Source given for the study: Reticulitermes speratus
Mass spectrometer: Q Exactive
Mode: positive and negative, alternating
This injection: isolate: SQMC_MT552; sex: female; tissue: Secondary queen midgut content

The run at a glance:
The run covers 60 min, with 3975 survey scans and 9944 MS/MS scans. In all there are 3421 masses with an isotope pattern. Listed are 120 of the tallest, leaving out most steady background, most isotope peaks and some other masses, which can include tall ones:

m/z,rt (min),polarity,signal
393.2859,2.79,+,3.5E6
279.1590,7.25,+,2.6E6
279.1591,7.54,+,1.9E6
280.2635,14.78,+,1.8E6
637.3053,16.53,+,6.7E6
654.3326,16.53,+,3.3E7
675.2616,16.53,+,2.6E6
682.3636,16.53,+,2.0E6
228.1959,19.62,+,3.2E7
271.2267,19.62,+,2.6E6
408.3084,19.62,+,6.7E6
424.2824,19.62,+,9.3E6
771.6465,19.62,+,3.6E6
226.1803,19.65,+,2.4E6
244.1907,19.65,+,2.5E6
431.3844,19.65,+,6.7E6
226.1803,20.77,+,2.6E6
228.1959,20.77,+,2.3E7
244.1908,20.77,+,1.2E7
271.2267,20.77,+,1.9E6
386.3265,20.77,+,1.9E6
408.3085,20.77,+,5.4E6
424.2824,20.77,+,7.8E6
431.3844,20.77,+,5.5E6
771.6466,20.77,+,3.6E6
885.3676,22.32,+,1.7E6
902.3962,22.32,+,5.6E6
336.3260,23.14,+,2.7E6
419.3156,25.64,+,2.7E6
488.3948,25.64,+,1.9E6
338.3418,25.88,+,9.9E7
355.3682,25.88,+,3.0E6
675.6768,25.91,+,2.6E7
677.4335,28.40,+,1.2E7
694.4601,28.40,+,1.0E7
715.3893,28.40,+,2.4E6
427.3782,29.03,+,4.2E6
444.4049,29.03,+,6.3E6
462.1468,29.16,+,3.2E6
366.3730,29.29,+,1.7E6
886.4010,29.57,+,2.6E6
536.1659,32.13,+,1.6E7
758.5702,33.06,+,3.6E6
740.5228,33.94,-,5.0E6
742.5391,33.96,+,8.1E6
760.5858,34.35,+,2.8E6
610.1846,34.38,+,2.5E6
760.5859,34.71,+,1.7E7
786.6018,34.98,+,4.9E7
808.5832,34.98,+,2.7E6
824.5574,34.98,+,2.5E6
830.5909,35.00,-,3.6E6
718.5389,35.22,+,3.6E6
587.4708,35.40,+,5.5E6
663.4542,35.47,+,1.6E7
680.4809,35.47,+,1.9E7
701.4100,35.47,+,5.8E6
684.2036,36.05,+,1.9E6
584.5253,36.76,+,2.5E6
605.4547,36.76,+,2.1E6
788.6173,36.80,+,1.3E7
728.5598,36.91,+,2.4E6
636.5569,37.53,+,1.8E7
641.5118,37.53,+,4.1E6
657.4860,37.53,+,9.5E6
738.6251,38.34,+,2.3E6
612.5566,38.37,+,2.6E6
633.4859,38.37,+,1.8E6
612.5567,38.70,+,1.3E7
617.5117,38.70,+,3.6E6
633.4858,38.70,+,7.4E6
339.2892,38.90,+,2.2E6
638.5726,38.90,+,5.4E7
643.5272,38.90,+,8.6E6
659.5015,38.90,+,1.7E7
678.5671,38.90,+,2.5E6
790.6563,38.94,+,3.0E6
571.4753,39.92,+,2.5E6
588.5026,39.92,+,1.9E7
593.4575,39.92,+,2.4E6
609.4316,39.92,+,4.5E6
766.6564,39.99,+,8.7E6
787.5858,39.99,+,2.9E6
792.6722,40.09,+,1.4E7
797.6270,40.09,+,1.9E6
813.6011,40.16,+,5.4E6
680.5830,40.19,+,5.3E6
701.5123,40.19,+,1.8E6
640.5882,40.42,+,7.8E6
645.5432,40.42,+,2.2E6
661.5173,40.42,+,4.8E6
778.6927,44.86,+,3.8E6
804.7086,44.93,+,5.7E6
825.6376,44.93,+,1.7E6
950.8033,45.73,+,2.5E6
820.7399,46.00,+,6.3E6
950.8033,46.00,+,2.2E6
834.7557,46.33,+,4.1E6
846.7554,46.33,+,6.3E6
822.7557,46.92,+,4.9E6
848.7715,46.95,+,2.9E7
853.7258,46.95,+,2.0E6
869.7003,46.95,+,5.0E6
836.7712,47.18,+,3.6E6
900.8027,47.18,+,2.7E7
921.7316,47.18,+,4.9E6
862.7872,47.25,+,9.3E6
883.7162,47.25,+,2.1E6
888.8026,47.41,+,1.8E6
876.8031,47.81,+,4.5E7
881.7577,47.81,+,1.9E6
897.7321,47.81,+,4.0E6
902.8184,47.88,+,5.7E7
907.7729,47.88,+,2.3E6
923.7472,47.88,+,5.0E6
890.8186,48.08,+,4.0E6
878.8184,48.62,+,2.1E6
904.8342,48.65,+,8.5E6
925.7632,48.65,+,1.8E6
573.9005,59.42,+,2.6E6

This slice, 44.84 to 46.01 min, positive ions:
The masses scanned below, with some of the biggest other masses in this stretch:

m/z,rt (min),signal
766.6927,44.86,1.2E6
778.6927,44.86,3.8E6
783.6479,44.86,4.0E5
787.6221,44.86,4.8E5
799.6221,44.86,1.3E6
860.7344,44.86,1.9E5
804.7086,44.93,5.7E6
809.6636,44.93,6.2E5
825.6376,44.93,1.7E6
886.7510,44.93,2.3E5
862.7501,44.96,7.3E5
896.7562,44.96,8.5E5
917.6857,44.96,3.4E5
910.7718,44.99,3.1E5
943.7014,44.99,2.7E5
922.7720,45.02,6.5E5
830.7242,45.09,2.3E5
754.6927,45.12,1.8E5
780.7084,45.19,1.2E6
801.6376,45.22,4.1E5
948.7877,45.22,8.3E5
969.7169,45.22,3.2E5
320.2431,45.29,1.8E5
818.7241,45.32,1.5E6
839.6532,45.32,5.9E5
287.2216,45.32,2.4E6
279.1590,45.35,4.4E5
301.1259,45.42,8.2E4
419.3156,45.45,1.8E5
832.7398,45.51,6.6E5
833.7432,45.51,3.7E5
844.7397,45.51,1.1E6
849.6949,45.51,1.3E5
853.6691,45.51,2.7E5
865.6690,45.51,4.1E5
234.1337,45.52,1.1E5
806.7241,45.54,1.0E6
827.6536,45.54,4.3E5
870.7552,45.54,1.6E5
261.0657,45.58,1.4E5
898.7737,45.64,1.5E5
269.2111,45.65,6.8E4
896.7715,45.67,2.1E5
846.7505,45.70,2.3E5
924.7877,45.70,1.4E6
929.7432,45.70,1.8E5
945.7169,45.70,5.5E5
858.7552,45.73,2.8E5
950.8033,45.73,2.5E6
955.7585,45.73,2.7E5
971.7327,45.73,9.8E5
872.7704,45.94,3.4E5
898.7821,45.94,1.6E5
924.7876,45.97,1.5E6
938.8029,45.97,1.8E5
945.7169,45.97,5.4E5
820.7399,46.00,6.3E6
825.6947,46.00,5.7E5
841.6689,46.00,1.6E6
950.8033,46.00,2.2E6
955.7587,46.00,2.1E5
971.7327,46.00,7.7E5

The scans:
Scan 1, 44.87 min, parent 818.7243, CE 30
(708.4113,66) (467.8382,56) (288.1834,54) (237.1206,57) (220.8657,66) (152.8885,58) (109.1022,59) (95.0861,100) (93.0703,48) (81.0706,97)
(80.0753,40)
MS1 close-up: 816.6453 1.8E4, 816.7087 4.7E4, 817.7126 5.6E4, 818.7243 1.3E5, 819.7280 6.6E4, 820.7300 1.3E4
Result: Best ion formula, uncertain: C51H96NO6+. This scan alone may not settle the call. (p = 0.73).
Peaks: 109.1022: C8H13+; 95.0861: C7H11+; 93.0703: C7H9+; 81.0706: C6H9+

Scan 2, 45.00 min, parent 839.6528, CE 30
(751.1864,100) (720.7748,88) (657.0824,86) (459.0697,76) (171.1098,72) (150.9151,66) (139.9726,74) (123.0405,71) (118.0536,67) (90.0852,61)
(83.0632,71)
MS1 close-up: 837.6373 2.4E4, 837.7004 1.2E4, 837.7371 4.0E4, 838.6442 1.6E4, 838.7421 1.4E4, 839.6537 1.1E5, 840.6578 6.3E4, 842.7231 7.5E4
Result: Best ion formula, uncertain: C51H92KO6+. This ion alone may not settle the call. Some main peaks are unassigned, so the spectrum may be mixed.

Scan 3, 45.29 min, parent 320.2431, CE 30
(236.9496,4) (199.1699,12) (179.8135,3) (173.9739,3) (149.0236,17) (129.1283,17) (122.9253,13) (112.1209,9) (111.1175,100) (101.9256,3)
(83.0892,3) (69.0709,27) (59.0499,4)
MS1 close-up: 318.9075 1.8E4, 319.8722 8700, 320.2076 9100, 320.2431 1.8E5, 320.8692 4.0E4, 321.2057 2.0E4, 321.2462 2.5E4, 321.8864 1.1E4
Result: C16H34NO5+; most likely C16H30O5 as [M+NH4]+. No structure assigned. (p = 0.95).
Peaks: 199.1699: C12H23O2+; 129.1283: C8H17O+; 111.1175: C8H15+; 69.0709: C5H9+; 59.0499: C3H7O+

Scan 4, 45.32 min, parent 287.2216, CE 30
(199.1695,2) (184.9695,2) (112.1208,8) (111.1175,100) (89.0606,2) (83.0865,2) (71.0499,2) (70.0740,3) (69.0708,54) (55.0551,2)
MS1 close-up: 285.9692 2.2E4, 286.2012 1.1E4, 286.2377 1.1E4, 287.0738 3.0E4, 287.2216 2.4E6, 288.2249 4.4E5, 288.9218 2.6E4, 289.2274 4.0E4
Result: Level 2: 2,2,4-Trimethyl-1,3-pentadienol diisobutyrate | C16H30O4 | [M+H]+ | CC(C)C(=O)OCC(C)(C)C(OC(=O)C(C)C)C(C)C.
Peaks: 111.1175: C8H15+; 71.0499: C4H7O+; 69.0708: C5H9+; 55.0551: C4H7+

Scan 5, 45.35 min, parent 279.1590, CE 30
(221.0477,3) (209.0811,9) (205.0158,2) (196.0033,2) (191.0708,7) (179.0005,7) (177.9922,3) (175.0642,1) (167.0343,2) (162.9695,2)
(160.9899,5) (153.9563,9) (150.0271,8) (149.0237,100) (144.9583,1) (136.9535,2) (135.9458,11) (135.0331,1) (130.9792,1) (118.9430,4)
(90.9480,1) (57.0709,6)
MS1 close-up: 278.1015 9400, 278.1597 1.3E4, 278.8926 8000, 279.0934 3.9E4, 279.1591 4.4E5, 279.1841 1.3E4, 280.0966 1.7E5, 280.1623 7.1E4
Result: C16H23O4+; most likely C16H22O4 as [M+H]+. No structure assigned. (p = 1.00).
Peaks: 209.0811: C11H13O4+ loss of C5H10; 191.0708: C11H11O3+ loss of C5H12O; 149.0237: C8H5O3+; 57.0709: C4H9+

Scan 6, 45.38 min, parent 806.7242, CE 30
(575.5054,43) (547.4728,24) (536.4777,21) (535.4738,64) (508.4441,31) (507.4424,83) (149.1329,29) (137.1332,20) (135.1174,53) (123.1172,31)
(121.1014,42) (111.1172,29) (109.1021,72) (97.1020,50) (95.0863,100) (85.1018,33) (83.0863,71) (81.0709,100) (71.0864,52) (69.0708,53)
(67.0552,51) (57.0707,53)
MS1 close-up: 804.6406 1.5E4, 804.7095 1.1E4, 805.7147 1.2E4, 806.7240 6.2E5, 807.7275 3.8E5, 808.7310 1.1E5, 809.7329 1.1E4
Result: triacylglycerol; TG 47:2; C50H92O6; [M+NH4]+. Only the total of carbons and double bonds is known.
Peaks: 575.5054: C37H67O4+; 547.4728: C35H63O4+; 535.4738: C34H63O4+; 507.4424: C32H59O4+; 149.1329: C11H17+; 137.1332: C10H17+; 135.1174: C10H15+; 123.1172: C9H15+; 121.1014: C9H13+; 111.1172: C8H15+; 109.1021: C8H13+; 97.1020: C7H13+; 95.0863: C7H11+; 85.1018: C6H13+; 83.0863: C6H11+; 81.0709: C6H9+; 71.0864: C5H11+; 69.0708: C5H9+; 67.0552: C5H7+; 57.0707: C4H9+

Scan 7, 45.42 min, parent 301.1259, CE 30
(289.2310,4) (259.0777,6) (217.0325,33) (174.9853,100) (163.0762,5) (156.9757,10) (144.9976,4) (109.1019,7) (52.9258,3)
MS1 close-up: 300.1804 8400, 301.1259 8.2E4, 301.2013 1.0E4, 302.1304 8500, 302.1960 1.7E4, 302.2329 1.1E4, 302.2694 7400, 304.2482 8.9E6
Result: Formula candidates: C12H22NaO7+, score 0.55; C18H21O2S+, score 0.42. Top candidate: [M+Na]+ of C12H22O7. Under C12H22NaO7+: assigned product ions: 217.0325 C6H10NaO7+, 163.0762 C10H11O2+, 156.9757 C3H2NaO6+, 109.1019 C8H13+.

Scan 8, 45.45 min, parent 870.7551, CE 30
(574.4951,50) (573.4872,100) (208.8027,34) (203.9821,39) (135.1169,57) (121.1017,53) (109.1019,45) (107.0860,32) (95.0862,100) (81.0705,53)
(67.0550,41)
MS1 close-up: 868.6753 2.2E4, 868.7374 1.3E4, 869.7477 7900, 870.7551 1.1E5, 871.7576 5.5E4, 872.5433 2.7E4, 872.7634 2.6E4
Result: Ion formula C55H100NO6+; adduct and structure open. This scan alone may not settle the call. (p = 0.91).
Peaks: 135.1169: C10H15+; 121.1017: C9H13+; 109.1019: C8H13+; 107.0860: C8H11+; 95.0862: C7H11+; 81.0705: C6H9+; 67.0550: C5H7+

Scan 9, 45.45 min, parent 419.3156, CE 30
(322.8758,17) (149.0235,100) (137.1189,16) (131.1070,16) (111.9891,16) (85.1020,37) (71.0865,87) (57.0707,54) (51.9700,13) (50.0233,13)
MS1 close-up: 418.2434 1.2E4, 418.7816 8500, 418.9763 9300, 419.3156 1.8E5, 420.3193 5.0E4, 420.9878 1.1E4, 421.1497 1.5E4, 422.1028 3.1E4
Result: C26H43O4+; most likely C26H42O4 as [M+H]+. No structure assigned. (p = 0.95). Likely class: Benzene and substituted derivatives.
Peaks: 149.0235: C8H5O3+; 131.1070: C7H15O2+; 85.1020: C6H13+; 71.0865: C5H11+; 57.0707: C4H9+

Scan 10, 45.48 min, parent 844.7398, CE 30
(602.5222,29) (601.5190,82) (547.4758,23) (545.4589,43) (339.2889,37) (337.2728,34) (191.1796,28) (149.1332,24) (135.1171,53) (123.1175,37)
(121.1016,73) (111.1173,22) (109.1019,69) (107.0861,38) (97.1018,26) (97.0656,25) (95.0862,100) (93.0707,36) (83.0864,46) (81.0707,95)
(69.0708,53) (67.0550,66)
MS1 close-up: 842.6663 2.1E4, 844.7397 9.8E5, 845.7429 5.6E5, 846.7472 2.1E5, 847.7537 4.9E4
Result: Lipid: TG 50:4 (C53H94O6, [M+NH4]+).
Peaks: 601.5190: C39H69O4+; 545.4589: C35H61O4+; 191.1796: C14H23+; 149.1332: C11H17+; 135.1171: C10H15+; 123.1175: C9H15+; 121.1016: C9H13+; 111.1173: C8H15+; 109.1019: C8H13+; 107.0861: C8H11+; 97.1018: C7H13+; 97.0656: C6H9O+; 95.0862: C7H11+; 93.0707: C7H9+; 83.0864: C6H11+; 81.0707: C6H9+; 69.0708: C5H9+; 67.0550: C5H7+

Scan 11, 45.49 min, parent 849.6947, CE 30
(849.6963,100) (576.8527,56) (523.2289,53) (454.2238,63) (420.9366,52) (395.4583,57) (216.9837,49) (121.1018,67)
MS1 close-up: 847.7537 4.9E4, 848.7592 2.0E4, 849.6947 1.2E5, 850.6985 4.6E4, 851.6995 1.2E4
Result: Elutes with scan 10, and together they fit one molecule, C53H94O6, as [M+NH4]+ there and [M+Na]+ here. The ion is then C53H94NaO6+.

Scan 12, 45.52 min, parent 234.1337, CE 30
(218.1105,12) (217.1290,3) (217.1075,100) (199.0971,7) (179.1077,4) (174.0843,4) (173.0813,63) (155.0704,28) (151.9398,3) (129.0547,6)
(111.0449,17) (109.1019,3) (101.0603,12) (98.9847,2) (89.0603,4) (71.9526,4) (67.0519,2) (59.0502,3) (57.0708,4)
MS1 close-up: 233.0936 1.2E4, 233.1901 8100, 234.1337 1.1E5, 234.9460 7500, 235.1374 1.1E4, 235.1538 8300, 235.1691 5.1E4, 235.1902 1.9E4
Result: Ion formula C10H20NO5+; adduct and structure open. (p = 1.00).
Peaks: 217.1075: C10H17O5+ loss of NH3; 199.0971: C10H15O4+ loss of H2O + NH3; 173.0813: C8H13O4+ loss of C2H7NO; 155.0704: C8H11O3+; 129.0547: C6H9O3+; 111.0449: C6H7O2+; 101.0603: C5H9O2+

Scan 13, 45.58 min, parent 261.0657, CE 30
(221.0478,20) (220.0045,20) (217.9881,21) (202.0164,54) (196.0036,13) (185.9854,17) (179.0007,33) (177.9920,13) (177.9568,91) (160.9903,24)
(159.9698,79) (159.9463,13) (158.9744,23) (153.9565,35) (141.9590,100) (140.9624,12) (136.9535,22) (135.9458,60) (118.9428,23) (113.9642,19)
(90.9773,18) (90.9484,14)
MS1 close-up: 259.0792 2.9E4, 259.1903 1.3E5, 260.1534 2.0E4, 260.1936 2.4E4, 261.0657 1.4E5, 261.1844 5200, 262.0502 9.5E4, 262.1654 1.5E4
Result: Probably not a sample metabolite as such: iron adduct ion, FeC9H19NO4+. (p = 0.83)

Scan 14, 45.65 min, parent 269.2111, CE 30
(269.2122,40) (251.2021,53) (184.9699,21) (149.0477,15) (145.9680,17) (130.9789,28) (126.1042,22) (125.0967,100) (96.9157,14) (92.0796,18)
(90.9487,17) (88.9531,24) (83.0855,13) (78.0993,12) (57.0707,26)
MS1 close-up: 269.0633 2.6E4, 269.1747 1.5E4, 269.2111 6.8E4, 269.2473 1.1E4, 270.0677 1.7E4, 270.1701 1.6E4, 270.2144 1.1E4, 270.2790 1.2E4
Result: Best ion formula, uncertain: C16H29O3+. (p = 0.79).
Peaks: 269.2122: C16H29O3+ precursor; 251.2021: C16H27O2+ loss of H2O; 125.0967: C8H13O+; 83.0855: C6H11+; 57.0707: C4H9+

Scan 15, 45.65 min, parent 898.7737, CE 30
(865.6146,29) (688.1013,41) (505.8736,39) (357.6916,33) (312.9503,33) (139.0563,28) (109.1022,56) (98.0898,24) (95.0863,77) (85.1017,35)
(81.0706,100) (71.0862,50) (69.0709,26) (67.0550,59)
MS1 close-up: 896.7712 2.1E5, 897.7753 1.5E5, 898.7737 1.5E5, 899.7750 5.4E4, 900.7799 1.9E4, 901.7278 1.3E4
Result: No annotation.

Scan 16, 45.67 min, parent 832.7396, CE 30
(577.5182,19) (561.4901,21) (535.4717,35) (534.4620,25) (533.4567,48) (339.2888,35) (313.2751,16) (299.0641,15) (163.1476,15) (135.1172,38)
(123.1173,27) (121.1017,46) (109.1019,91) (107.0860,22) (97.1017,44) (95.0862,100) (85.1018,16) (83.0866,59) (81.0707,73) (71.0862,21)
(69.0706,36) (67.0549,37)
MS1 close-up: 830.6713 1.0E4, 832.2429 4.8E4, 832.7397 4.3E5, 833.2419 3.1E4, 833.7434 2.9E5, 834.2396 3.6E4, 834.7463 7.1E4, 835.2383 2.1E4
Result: [M+NH4]+ of TG 49:3, C52H94O6 (rule-based lipid annotation).
Peaks: 561.4901: C36H65O4+; 533.4567: C34H61O4+; 313.2751: C19H37O3+; 163.1476: C12H19+; 135.1172: C10H15+; 123.1173: C9H15+; 121.1017: C9H13+; 109.1019: C8H13+; 107.0860: C8H11+; 97.1017: C7H13+; 95.0862: C7H11+; 85.1018: C6H13+; 83.0866: C6H11+; 81.0707: C6H9+; 71.0862: C5H11+; 69.0706: C5H9+; 67.0549: C5H7+

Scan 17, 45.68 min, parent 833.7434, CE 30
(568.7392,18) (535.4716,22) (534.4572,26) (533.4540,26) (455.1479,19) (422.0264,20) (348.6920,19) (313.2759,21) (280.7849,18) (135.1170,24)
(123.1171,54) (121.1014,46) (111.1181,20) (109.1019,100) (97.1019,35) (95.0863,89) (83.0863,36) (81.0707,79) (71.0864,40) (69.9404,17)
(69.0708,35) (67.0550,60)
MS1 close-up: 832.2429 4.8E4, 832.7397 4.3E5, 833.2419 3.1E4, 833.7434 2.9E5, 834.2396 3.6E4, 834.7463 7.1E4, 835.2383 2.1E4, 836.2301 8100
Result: Best ion formula, uncertain: C52H98NO6+.

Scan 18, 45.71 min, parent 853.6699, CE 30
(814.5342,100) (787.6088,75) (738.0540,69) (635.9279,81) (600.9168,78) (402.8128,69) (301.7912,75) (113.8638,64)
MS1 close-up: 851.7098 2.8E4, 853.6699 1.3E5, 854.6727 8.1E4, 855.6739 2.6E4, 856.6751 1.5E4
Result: Appears at about the same time as scan 16, and together they fit one molecule, C52H94O6, as [M+NH4]+ there and [M+K]+ here. The ion is then C52H94KO6+.

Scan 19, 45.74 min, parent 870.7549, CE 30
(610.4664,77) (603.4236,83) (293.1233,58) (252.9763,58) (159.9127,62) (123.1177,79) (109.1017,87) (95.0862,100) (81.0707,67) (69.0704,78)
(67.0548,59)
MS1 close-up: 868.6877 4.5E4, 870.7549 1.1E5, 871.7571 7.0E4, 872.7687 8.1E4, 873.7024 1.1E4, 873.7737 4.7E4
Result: Best ion formula, uncertain: C55H100NO6+.
Peaks: 123.1177: C9H15+; 109.1017: C8H13+; 95.0862: C7H11+; 81.0707: C6H9+; 69.0704: C5H9+; 67.0548: C5H7+

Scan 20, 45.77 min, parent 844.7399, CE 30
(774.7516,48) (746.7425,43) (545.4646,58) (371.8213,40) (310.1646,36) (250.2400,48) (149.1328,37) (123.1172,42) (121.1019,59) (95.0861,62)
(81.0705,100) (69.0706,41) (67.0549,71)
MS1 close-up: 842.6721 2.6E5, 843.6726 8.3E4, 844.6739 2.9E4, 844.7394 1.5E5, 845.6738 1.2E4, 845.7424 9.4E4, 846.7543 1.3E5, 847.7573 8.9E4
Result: Best ion formula, uncertain: C53H98NO6+. This scan alone may not settle the call. (p = 0.69).
Peaks: 746.7425: C49H96NO3+ loss of C4H2O3; 149.1328: C11H17+; 123.1172: C9H15+; 121.1019: C9H13+; 95.0861: C7H11+; 81.0705: C6H9+; 69.0706: C5H9+; 67.0549: C5H7+

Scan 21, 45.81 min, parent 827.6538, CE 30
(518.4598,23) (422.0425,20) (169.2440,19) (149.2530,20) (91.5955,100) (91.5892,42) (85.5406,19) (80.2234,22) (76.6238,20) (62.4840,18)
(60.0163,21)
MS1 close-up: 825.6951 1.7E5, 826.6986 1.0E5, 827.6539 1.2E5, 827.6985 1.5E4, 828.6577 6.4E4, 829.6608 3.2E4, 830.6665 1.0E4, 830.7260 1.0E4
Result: This mass peaks at the same time as that of scan 6, and together they fit one molecule, C50H92O6, as [M+NH4]+ there and [M+K]+ here. The ion is then C50H92KO6+.

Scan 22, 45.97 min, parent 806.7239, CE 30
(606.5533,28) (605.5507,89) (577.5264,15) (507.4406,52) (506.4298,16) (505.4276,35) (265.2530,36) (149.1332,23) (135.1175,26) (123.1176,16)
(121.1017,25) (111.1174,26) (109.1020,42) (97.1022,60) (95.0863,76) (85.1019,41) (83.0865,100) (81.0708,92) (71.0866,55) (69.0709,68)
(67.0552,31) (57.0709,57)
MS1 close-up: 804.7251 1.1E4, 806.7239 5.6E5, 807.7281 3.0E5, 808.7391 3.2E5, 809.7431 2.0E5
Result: Level 3: TG 47:2 | C50H92O6 | [M+NH4]+.
Peaks: 605.5507: C39H73O4+; 505.4276: C32H57O4+; 265.2530: C18H33O+; 149.1332: C11H17+; 135.1175: C10H15+; 123.1176: C9H15+; 121.1017: C9H13+; 111.1174: C8H15+; 109.1020: C8H13+; 97.1022: C7H13+; 95.0863: C7H11+; 85.1019: C6H13+; 83.0865: C6H11+; 81.0708: C6H9+; 71.0866: C5H11+; 69.0709: C5H9+; 67.0552: C5H7+; 57.0709: C4H9+

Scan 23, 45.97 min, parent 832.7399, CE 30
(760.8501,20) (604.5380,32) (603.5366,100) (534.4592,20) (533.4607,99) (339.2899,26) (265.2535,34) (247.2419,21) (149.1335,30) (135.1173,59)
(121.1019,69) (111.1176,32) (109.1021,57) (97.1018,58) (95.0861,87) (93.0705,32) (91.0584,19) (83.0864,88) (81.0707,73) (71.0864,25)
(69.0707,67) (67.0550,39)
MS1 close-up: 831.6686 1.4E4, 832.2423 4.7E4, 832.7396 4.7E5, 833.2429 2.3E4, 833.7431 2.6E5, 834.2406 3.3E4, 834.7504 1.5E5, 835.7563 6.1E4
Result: Level 3: TG 49:3 | C52H94O6 | [M+NH4]+.
Peaks: 603.5366: C39H71O4+; 339.2899: C21H39O3+; 265.2535: C18H33O+; 247.2419: C18H31+; 149.1335: C11H17+; 135.1173: C10H15+; 121.1019: C9H13+; 111.1176: C8H15+; 109.1021: C8H13+; 97.1018: C7H13+; 95.0861: C7H11+; 93.0705: C7H9+; 83.0864: C6H11+; 81.0707: C6H9+; 71.0864: C5H11+; 69.0707: C5H9+; 67.0550: C5H7+

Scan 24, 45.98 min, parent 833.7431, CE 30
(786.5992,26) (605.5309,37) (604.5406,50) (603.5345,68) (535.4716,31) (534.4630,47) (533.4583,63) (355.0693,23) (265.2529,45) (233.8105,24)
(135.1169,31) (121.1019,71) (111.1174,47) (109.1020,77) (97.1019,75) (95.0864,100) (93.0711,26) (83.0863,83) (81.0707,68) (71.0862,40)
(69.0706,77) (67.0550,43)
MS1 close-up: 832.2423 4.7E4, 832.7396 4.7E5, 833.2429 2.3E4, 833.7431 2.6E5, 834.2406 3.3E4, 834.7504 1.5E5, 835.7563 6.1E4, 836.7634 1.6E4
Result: Best ion formula, uncertain: C52H98NO6+.

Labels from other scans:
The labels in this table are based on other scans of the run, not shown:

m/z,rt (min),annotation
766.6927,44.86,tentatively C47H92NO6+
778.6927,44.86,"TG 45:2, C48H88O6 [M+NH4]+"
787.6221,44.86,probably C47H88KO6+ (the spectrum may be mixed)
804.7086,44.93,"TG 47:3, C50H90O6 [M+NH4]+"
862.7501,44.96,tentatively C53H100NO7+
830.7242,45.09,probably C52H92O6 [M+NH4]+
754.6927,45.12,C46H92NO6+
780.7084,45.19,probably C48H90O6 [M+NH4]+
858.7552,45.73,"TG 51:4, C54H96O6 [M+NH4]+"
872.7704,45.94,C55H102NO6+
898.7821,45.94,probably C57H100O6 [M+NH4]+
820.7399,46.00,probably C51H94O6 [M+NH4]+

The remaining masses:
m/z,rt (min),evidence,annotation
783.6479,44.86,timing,probably [M+Na]+ of the molecule that gives 778.6927 (TG 45:2)
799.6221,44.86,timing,probably [M+K]+ of the molecule that gives 778.6927 (TG 45:2)
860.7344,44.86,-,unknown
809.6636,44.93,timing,probably [M+Na]+ of the molecule that gives 804.7086 (TG 47:3)
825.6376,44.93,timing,probably [M+K]+ of the molecule that gives 804.7086 (TG 47:3)
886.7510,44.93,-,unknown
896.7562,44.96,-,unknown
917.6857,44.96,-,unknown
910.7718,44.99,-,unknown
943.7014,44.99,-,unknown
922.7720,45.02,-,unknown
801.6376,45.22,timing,probably [M+K]+ of the molecule that gives 780.7084 (C48H90O6)
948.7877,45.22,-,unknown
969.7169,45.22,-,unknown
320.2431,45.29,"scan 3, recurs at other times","probably C16H30O5 [M+NH4]+ (perhaps background, or a peak's tail)"
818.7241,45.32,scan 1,tentatively C51H96NO6+
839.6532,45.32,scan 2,tentatively C51H92KO6+ (the spectrum may be mixed)
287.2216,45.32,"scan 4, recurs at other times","putatively 2,2,4-Trimethyl-1,3-pentadienol diisobutyrate, C16H30O4 [M+H]+, usually a lab contaminant (perhaps background, or a peak's tail)"
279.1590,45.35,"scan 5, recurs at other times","probably C16H22O4 [M+H]+ (perhaps background, or a peak's tail)"
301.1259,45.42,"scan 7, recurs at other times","unknown (perhaps background, or a peak's tail)"
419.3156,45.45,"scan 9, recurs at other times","probably C26H42O4 [M+H]+ (perhaps background, or a peak's tail)"
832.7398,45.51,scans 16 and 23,"TG 49:3, C52H94O6 [M+NH4]+"
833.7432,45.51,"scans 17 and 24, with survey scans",probably an isotope peak of 832.7398
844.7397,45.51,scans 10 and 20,"TG 50:4, C53H94O6 [M+NH4]+"
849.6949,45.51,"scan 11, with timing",probably [M+Na]+ of the molecule that gives 844.7397 (TG 50:4)
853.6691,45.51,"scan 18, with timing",probably [M+K]+ of the molecule that gives 832.7398 (TG 49:3)
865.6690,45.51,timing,probably [M+K]+ of the molecule that gives 844.7397 (TG 50:4)
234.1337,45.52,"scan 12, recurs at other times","C10H20NO5+ (perhaps background, or a peak's tail)"
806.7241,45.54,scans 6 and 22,"TG 47:2, C50H92O6 [M+NH4]+"
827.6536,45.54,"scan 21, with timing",probably [M+K]+ of the molecule that gives 806.7241 (TG 47:2)
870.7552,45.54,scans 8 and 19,probably C55H100NO6+
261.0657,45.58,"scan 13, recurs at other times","probably an iron adduct ion (perhaps background, or a peak's tail)"
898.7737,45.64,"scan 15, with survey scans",probably an isotope peak of 896.7715
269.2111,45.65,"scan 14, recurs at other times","tentatively C16H29O3+ (perhaps background, or a peak's tail)"
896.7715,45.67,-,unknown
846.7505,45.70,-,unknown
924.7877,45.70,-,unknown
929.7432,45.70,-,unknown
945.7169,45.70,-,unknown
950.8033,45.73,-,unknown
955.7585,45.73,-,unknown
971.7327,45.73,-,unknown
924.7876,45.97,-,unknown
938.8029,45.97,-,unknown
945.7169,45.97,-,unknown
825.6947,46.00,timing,probably [M+Na]+ of the molecule that gives 820.7399 (C51H94O6)
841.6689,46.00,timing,probably [M+K]+ of the molecule that gives 820.7399 (C51H94O6)
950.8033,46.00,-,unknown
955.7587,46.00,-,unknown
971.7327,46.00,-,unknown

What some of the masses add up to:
- At 44.86 min, 3 masses probably come from one molecule, TG 45:2 (C48H88O6): 778.6927 [M+NH4]+, 783.6479 [M+Na]+ and 799.6221 [M+K]+.
- At 44.93 min, 3 masses probably come from one molecule, TG 47:3 (C50H90O6): 804.7086 [M+NH4]+, 809.6636 [M+Na]+ and 825.6376 [M+K]+.
- At 45.19 min, 2 masses probably come from one molecule, C48H90O6: 780.7084 [M+NH4]+ and 801.6376 [M+K]+.
- At 45.51 min, 3 masses probably come from one molecule, TG 50:4 (C53H94O6): 844.7397 [M+NH4]+, 849.6949 [M+Na]+ and 865.6690 [M+K]+.
- At 45.51 min, 2 masses probably come from one molecule, TG 49:3 (C52H94O6): 832.7398 [M+NH4]+ and 853.6691 [M+K]+.
- At 45.54 min, 2 masses probably come from one molecule, TG 47:2 (C50H92O6): 806.7241 [M+NH4]+ and 827.6536 [M+K]+.
- At 46.00 min, 3 masses probably come from one molecule, C51H94O6: 820.7399 [M+NH4]+, 825.6947 [M+Na]+ and 841.6689 [M+K]+.